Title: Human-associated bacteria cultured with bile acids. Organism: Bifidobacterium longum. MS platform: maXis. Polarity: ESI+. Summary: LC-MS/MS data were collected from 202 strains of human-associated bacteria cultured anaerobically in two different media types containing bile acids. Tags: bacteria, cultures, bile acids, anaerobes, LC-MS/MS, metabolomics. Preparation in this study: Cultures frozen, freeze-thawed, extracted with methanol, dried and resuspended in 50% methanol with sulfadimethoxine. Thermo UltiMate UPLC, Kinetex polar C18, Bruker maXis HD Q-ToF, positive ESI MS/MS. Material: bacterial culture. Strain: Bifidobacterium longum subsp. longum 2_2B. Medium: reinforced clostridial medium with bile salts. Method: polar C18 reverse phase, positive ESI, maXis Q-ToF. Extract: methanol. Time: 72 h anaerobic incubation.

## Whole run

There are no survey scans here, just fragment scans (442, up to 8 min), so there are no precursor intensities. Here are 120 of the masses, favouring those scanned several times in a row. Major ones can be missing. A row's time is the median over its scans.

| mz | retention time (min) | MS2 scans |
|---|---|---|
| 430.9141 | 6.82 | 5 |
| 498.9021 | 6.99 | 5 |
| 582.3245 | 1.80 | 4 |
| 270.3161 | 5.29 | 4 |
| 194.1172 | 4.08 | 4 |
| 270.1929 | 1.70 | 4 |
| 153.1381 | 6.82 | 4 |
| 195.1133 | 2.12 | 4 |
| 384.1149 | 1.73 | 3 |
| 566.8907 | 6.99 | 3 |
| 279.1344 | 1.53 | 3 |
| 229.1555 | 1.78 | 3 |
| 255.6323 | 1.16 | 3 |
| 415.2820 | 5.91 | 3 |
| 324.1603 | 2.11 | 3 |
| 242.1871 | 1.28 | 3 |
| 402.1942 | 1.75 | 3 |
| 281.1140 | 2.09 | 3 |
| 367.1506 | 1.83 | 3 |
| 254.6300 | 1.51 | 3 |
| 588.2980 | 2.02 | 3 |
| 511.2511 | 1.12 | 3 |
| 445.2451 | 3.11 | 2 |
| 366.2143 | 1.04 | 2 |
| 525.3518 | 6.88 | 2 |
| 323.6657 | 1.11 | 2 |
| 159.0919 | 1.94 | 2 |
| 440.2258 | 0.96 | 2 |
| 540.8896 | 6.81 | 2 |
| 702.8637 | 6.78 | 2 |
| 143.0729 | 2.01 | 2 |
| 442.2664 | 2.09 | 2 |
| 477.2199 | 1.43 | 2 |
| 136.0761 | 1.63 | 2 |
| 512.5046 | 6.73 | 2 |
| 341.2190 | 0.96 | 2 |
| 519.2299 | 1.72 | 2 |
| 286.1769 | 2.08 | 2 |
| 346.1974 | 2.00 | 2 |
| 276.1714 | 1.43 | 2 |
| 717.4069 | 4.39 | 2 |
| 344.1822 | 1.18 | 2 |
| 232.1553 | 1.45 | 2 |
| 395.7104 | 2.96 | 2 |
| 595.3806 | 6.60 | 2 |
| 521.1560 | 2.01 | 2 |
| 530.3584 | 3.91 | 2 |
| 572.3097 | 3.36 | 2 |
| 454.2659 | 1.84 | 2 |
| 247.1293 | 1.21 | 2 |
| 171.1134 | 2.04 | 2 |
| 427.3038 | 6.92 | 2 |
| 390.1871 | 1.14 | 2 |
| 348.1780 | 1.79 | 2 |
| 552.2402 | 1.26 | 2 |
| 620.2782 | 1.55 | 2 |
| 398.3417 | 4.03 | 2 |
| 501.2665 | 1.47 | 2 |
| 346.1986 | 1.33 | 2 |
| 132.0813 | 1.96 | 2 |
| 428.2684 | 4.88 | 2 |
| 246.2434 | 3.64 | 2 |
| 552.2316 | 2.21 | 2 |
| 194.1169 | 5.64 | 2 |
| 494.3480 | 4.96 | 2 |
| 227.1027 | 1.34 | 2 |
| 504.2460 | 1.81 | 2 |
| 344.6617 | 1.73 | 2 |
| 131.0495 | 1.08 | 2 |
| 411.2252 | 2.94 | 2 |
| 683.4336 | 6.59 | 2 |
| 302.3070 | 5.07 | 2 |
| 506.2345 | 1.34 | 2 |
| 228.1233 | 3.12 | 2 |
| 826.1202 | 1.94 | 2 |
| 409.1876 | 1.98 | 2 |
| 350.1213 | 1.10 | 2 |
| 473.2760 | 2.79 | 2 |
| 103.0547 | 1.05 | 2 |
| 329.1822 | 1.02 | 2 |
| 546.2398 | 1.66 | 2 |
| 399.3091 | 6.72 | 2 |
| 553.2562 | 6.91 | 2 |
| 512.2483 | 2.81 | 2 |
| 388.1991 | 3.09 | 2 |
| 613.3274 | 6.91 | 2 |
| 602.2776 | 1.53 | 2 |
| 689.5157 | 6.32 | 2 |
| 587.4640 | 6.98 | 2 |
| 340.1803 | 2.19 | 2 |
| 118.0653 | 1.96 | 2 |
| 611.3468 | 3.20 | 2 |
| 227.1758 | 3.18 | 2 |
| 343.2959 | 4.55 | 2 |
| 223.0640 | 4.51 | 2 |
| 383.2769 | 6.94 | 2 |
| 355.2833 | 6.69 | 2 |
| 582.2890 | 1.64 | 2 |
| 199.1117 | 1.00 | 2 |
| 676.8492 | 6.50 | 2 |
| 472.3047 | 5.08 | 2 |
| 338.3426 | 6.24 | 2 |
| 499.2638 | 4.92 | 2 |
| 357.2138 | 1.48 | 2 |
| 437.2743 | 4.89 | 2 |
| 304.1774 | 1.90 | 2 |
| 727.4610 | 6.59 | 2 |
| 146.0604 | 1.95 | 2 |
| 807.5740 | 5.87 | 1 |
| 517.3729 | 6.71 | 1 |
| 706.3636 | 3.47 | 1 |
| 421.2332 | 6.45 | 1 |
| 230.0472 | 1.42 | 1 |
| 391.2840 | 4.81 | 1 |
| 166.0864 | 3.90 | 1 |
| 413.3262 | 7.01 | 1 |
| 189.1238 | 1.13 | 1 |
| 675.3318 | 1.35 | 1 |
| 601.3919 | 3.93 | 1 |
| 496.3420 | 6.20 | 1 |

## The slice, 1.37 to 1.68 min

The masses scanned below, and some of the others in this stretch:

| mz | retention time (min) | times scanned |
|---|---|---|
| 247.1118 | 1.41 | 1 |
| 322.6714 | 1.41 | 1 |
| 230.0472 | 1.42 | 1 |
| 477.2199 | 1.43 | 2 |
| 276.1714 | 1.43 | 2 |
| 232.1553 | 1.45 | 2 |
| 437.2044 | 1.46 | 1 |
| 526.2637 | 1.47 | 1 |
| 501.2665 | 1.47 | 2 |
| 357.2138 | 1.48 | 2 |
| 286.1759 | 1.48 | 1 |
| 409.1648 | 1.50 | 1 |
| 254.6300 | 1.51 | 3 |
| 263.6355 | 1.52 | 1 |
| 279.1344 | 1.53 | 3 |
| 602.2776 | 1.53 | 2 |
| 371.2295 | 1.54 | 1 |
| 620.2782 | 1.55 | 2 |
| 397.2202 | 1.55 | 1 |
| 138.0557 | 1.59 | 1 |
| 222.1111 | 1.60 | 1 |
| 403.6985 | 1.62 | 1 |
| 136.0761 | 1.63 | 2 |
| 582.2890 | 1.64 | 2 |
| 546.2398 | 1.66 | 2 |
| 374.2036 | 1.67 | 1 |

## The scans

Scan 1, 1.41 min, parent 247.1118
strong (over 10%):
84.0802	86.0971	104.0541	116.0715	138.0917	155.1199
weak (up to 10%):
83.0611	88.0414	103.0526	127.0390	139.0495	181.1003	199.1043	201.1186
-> C10H19N2O3S+; most likely C10H18N2O3S as [M+H]+. No structure assigned. (p = 0.74).
Candidates for C10H18N2O3S [M+H]+, with the chance of each: 0.39 Methionylproline, CSCCC(N)C(=O)N1CCCC1C(=O)O | 0.61 none of these
Annotated peaks: m/z 181.1003 C6H17N2O2S+ (loss of C4H2O) | m/z 139.0495 C6H7N2O2+ | m/z 138.0917 C8H12NO+ (loss of C2H7NO2S) | m/z 127.0390 C6H7O3+ (loss of C4H12N2S) | m/z 116.0715 C5H10NO2+ (loss of C5H9NOS) | m/z 86.0971 C5H12N+ (loss of C5H7NO3S) | m/z 84.0802 C5H10N+ (loss of C5H9NO3S) | m/z 83.0611 C4H7N2+ (loss of C6H12O3S)

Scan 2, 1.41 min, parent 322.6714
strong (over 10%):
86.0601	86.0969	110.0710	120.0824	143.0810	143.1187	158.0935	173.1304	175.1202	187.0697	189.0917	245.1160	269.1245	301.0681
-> Low-mass fragments fit 110.0710 C5H8N3+, 86.0969 C5H12N+, 86.0601 C4H8NO+. Possible markers: 110.0710 (histidine immonium), 86.0969 (leucine or isoleucine immonium).

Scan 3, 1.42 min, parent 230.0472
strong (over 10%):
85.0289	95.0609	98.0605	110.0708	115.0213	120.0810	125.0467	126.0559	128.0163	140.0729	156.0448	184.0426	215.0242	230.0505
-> Composition C9H12NO4S+; not identified further. (p = 0.96). Class: Carboxylic acids and derivatives. A better scan would help confirm this.
Annotated peaks: m/z 230.0505 precursor | m/z 215.0242 C8H9NO4S+• | m/z 184.0426 C8H10NO2S+ (loss of CH2O2) | m/z 128.0163 C5H6NOS+ (loss of C4H6O3) | m/z 126.0559 C6H8NO2+ (loss of C3H4O2S) | m/z 125.0467 C6H7NO2+• | m/z 120.0810 C8H10N+ (loss of CH2O4S) | m/z 115.0213 C5H7OS+ (loss of C4H5NO3) | m/z 98.0605 C5H8NO+ (loss of C4H4O3S) | m/z 85.0289 C4H5O2+ (loss of C5H7NO2S)

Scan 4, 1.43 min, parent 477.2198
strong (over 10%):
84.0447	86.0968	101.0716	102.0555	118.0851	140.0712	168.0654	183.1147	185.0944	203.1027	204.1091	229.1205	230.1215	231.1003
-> Likely magnesium adduct ion: MgC15H39N3O10S+. (p = 0.54)

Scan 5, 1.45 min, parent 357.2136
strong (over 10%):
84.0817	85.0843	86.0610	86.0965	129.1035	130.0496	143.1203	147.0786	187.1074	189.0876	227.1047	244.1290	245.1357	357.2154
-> Tentatively Ile-Pro-Gln, CCC(C)C(N)C(=O)N1CCCC1C(=O)NC(CCC(N)=O)C(=O)O or a related isomer (C16H28N4O5, [M+H]+). A better scan would help confirm this. (p = 0.52).
Candidates for C16H28N4O5 [M+H]+, with the chance of each: 0.35 Ile-Pro-Gln, CCC(C)C(N)C(=O)N1CCCC1C(=O)NC(CCC(N)=O)C(=O)O | 0.18 Leu-Pro-Gln, CC(C)CC(N)C(=O)N1CCCC1C(=O)NC(CCC(N)=O)C(=O)O | 0.47 none of these
Annotated peaks: m/z 244.1290 C10H18N3O4+ (loss of C6H11NO) | m/z 227.1047 C13H13N3O+• | m/z 189.0876 C7H13N2O4+ (loss of C9H16N2O) | m/z 187.1074 C8H15N2O3+ (loss of C8H14N2O2) | m/z 147.0786 C8H9N3+• | m/z 130.0496 C5H8NO3+ | m/z 86.0965 C5H12N+ | m/z 86.0610 C4H8NO+ | m/z 84.0817 C5H10N+

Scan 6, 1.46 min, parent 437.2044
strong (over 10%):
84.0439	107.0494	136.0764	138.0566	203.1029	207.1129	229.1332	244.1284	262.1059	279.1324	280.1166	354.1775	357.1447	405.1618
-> C20H29N4O7+; most likely C20H28N4O7 as [M+H]+. No structure assigned. (p = 0.76).
Annotated peaks: m/z 357.1447 C19H21N2O5+ | m/z 354.1775 C17H26N2O6+• | m/z 279.1324 C14H19N2O4+ (loss of C6H10N2O3) | m/z 244.1284 C10H18N3O4+ (loss of C10H11NO3) | m/z 229.1332 C14H17N2O+ | m/z 207.1129 C11H15N2O2+ | m/z 203.1029 C8H15N2O4+ | m/z 136.0764 C8H10NO+ | m/z 107.0494 C7H7O+ | m/z 84.0439 C4H6NO+

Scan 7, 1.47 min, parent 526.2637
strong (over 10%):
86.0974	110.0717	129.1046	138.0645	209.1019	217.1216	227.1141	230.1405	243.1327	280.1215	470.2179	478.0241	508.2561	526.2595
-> C22H36N7O8+; most likely C22H35N7O8 as [M+H]+. No structure assigned. A better scan would help confirm this. (p = 0.80).
Candidates for C22H35N7O8 [M+H]+, with the chance of each: 0.10 CCC(C)C(NC(=O)CNC(=O)C(N)CCC(=O)O)C(=O)NC(Cc1cnc[nH]1)C(=O)NC(C)C(=O)O (in silico) | 0.06 CC(C)CC(NC(=O)CNC(=O)C(N)CCC(=O)O)C(=O)NC(Cc1cnc[nH]1)C(=O)NC(C)C(=O)O | 0.84 none of these
Annotated peaks: m/z 526.2595 precursor | m/z 280.1215 C17H16N2O2+• | m/z 230.1405 C12H16N5+ | m/z 227.1141 C9H15N4O3+ | m/z 217.1216 C14H17O2+ | m/z 209.1019 C8H17O6+ | m/z 110.0717 C5H8N3+

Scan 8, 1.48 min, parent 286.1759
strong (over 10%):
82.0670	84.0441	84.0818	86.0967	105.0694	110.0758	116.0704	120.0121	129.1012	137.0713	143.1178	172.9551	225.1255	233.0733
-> C13H24N3O4+; most likely C13H23N3O4 as [M+H]+. No structure assigned. (p = 0.80).
Annotated peaks: m/z 143.1178 C7H15N2O+ (loss of C6H9NO3) | m/z 137.0713 C7H9N2O+ (loss of C6H15NO3) | m/z 129.1012 C6H13N2O+ (loss of C7H11NO3) | m/z 116.0704 C5H10NO2+ (loss of C8H14N2O2) | m/z 105.0694 C8H9+ (loss of C5H15N3O4) | m/z 86.0967 C5H12N+ | m/z 84.0818 C5H10N+ | m/z 84.0441 C4H6NO+

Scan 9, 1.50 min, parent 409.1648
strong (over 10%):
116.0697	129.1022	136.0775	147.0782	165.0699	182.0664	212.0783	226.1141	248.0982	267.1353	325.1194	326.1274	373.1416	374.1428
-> Low-mass fragments fit 116.0697 C5H10NO2+.

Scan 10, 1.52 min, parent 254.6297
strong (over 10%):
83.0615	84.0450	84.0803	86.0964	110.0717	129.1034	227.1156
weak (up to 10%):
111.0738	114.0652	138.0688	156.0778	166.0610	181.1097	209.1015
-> Not annotated.

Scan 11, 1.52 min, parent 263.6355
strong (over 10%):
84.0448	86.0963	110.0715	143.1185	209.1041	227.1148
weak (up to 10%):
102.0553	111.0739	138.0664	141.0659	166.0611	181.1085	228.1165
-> No confident match or formula.

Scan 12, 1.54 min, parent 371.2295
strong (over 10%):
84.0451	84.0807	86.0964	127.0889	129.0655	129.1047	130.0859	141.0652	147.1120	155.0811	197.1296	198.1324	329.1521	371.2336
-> Tentative formulas, best first: C17H31N4O5+, score 0.12. Low-mass fragments fit 147.1120 C6H15N2O2+, 141.0652 C6H9N2O2+, 129.0655 C5H9N2O2+, 86.0964 C5H12N+, 84.0807 C5H10N+, 84.0451 C4H6NO+. Possible markers: 86.0964 (leucine or isoleucine immonium), 84.0807 (lysine or pipecolate immonium), 84.0451 (glutamate or glutamine fragment).

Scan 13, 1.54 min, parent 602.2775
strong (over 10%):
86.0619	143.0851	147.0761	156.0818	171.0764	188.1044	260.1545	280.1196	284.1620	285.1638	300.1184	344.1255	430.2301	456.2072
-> C24H40N7O11+; most likely C24H39N7O11 as [M+H]+. No structure assigned. (p = 0.88). Class: Carboxylic acids and derivatives. A better scan would help confirm this.
Annotated peaks: m/z 344.1255 C19H20O6+• | m/z 300.1184 C12H18N3O6+ | m/z 171.0764 C7H11N2O3+ | m/z 147.0761 C5H11N2O3+ | m/z 143.0851 C11H11+

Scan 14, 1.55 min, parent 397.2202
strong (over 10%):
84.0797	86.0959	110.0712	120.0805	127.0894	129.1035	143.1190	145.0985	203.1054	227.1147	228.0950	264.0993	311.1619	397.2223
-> Best ion formula, uncertain: C17H29N6O5+. A better scan would help confirm this. (p = 0.73).
Annotated peaks: m/z 397.2223 precursor | m/z 227.1147 C9H15N4O3+ (loss of C8H14N2O2) | m/z 120.0805 C8H10N+ | m/z 110.0712 C5H8N3+ | m/z 86.0959 C5H12N+

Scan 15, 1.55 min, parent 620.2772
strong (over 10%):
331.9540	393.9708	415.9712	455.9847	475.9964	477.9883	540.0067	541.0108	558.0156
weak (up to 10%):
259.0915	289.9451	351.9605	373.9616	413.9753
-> Composition C25H42N5O13+; not identified further. A better scan would help confirm this. Some main peaks are unassigned, so the spectrum may be mixed.

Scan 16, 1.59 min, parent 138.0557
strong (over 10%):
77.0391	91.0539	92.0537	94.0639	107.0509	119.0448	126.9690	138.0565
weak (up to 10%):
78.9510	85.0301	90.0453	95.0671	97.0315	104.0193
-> Best ion formula, uncertain: C7H8NO2+.

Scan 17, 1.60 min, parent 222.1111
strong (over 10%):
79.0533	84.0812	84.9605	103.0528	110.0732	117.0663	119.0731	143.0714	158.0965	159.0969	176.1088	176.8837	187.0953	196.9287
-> Composition C12H16NO3+; not identified further. A better scan would help confirm this.

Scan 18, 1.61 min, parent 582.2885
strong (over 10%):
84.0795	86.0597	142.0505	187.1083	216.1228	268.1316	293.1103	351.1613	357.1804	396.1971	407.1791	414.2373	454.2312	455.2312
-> Best ion formula, uncertain: C25H40N7O9+. A better scan would help confirm this. (p = 0.66).
Candidates for C25H39N7O9 [M+H]+, with the chance of each: 0.10 CC(N)C(=O)NCC(=O)N1CCCC1C(=O)N1CC(O)CC1C(=O)NCC(=O)N1CCCC1C(=O)NC(C)C(=O)O (in silico) | 0.90 none of these
Annotated peaks: m/z 455.2312 C24H31N4O5+ | m/z 454.2312 C20H32N5O7+ (loss of C5H8N2O2) | m/z 357.1804 C20H25N2O4+ | m/z 351.1613 C11H23N6O7+ | m/z 216.1228 C10H18NO4+ | m/z 187.1083 C8H15N2O3+ | m/z 142.0505 C6H8NO3+ | m/z 86.0597 C4H8NO+

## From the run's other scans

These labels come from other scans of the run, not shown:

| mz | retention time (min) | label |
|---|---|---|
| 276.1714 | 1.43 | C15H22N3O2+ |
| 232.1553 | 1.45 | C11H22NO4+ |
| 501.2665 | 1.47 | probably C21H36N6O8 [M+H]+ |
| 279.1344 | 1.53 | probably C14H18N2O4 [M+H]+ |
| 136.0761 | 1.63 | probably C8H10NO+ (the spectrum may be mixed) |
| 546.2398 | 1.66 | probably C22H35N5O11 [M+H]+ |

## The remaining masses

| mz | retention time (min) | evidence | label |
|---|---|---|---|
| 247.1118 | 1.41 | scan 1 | probably C10H18N2O3S [M+H]+ |
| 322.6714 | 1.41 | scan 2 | unassigned |
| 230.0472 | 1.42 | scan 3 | probably C9H12NO4S+ |
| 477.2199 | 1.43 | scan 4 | probably a magnesium adduct ion |
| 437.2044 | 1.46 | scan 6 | probably C20H28N4O7 [M+H]+ |
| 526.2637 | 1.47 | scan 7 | probably C22H35N7O8 [M+H]+ |
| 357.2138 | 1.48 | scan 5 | tentatively Ile-Pro-Gln or an isomer, C16H28N4O5 [M+H]+ |
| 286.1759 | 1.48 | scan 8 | probably C13H23N3O4 [M+H]+ |
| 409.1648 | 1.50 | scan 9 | unassigned |
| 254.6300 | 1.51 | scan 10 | unassigned |
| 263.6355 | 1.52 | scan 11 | unassigned |
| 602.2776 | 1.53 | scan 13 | probably C24H39N7O11 [M+H]+ |
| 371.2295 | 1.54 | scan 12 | unassigned |
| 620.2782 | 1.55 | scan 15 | probably C25H42N5O13+ (the spectrum may be mixed) |
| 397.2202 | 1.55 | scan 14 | tentatively C17H29N6O5+ |
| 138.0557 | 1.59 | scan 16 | tentatively C7H8NO2+ |
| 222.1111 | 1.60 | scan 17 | probably C12H16NO3+ |
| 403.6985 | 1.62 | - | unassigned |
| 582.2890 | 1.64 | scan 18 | tentatively C25H40N7O9+ |
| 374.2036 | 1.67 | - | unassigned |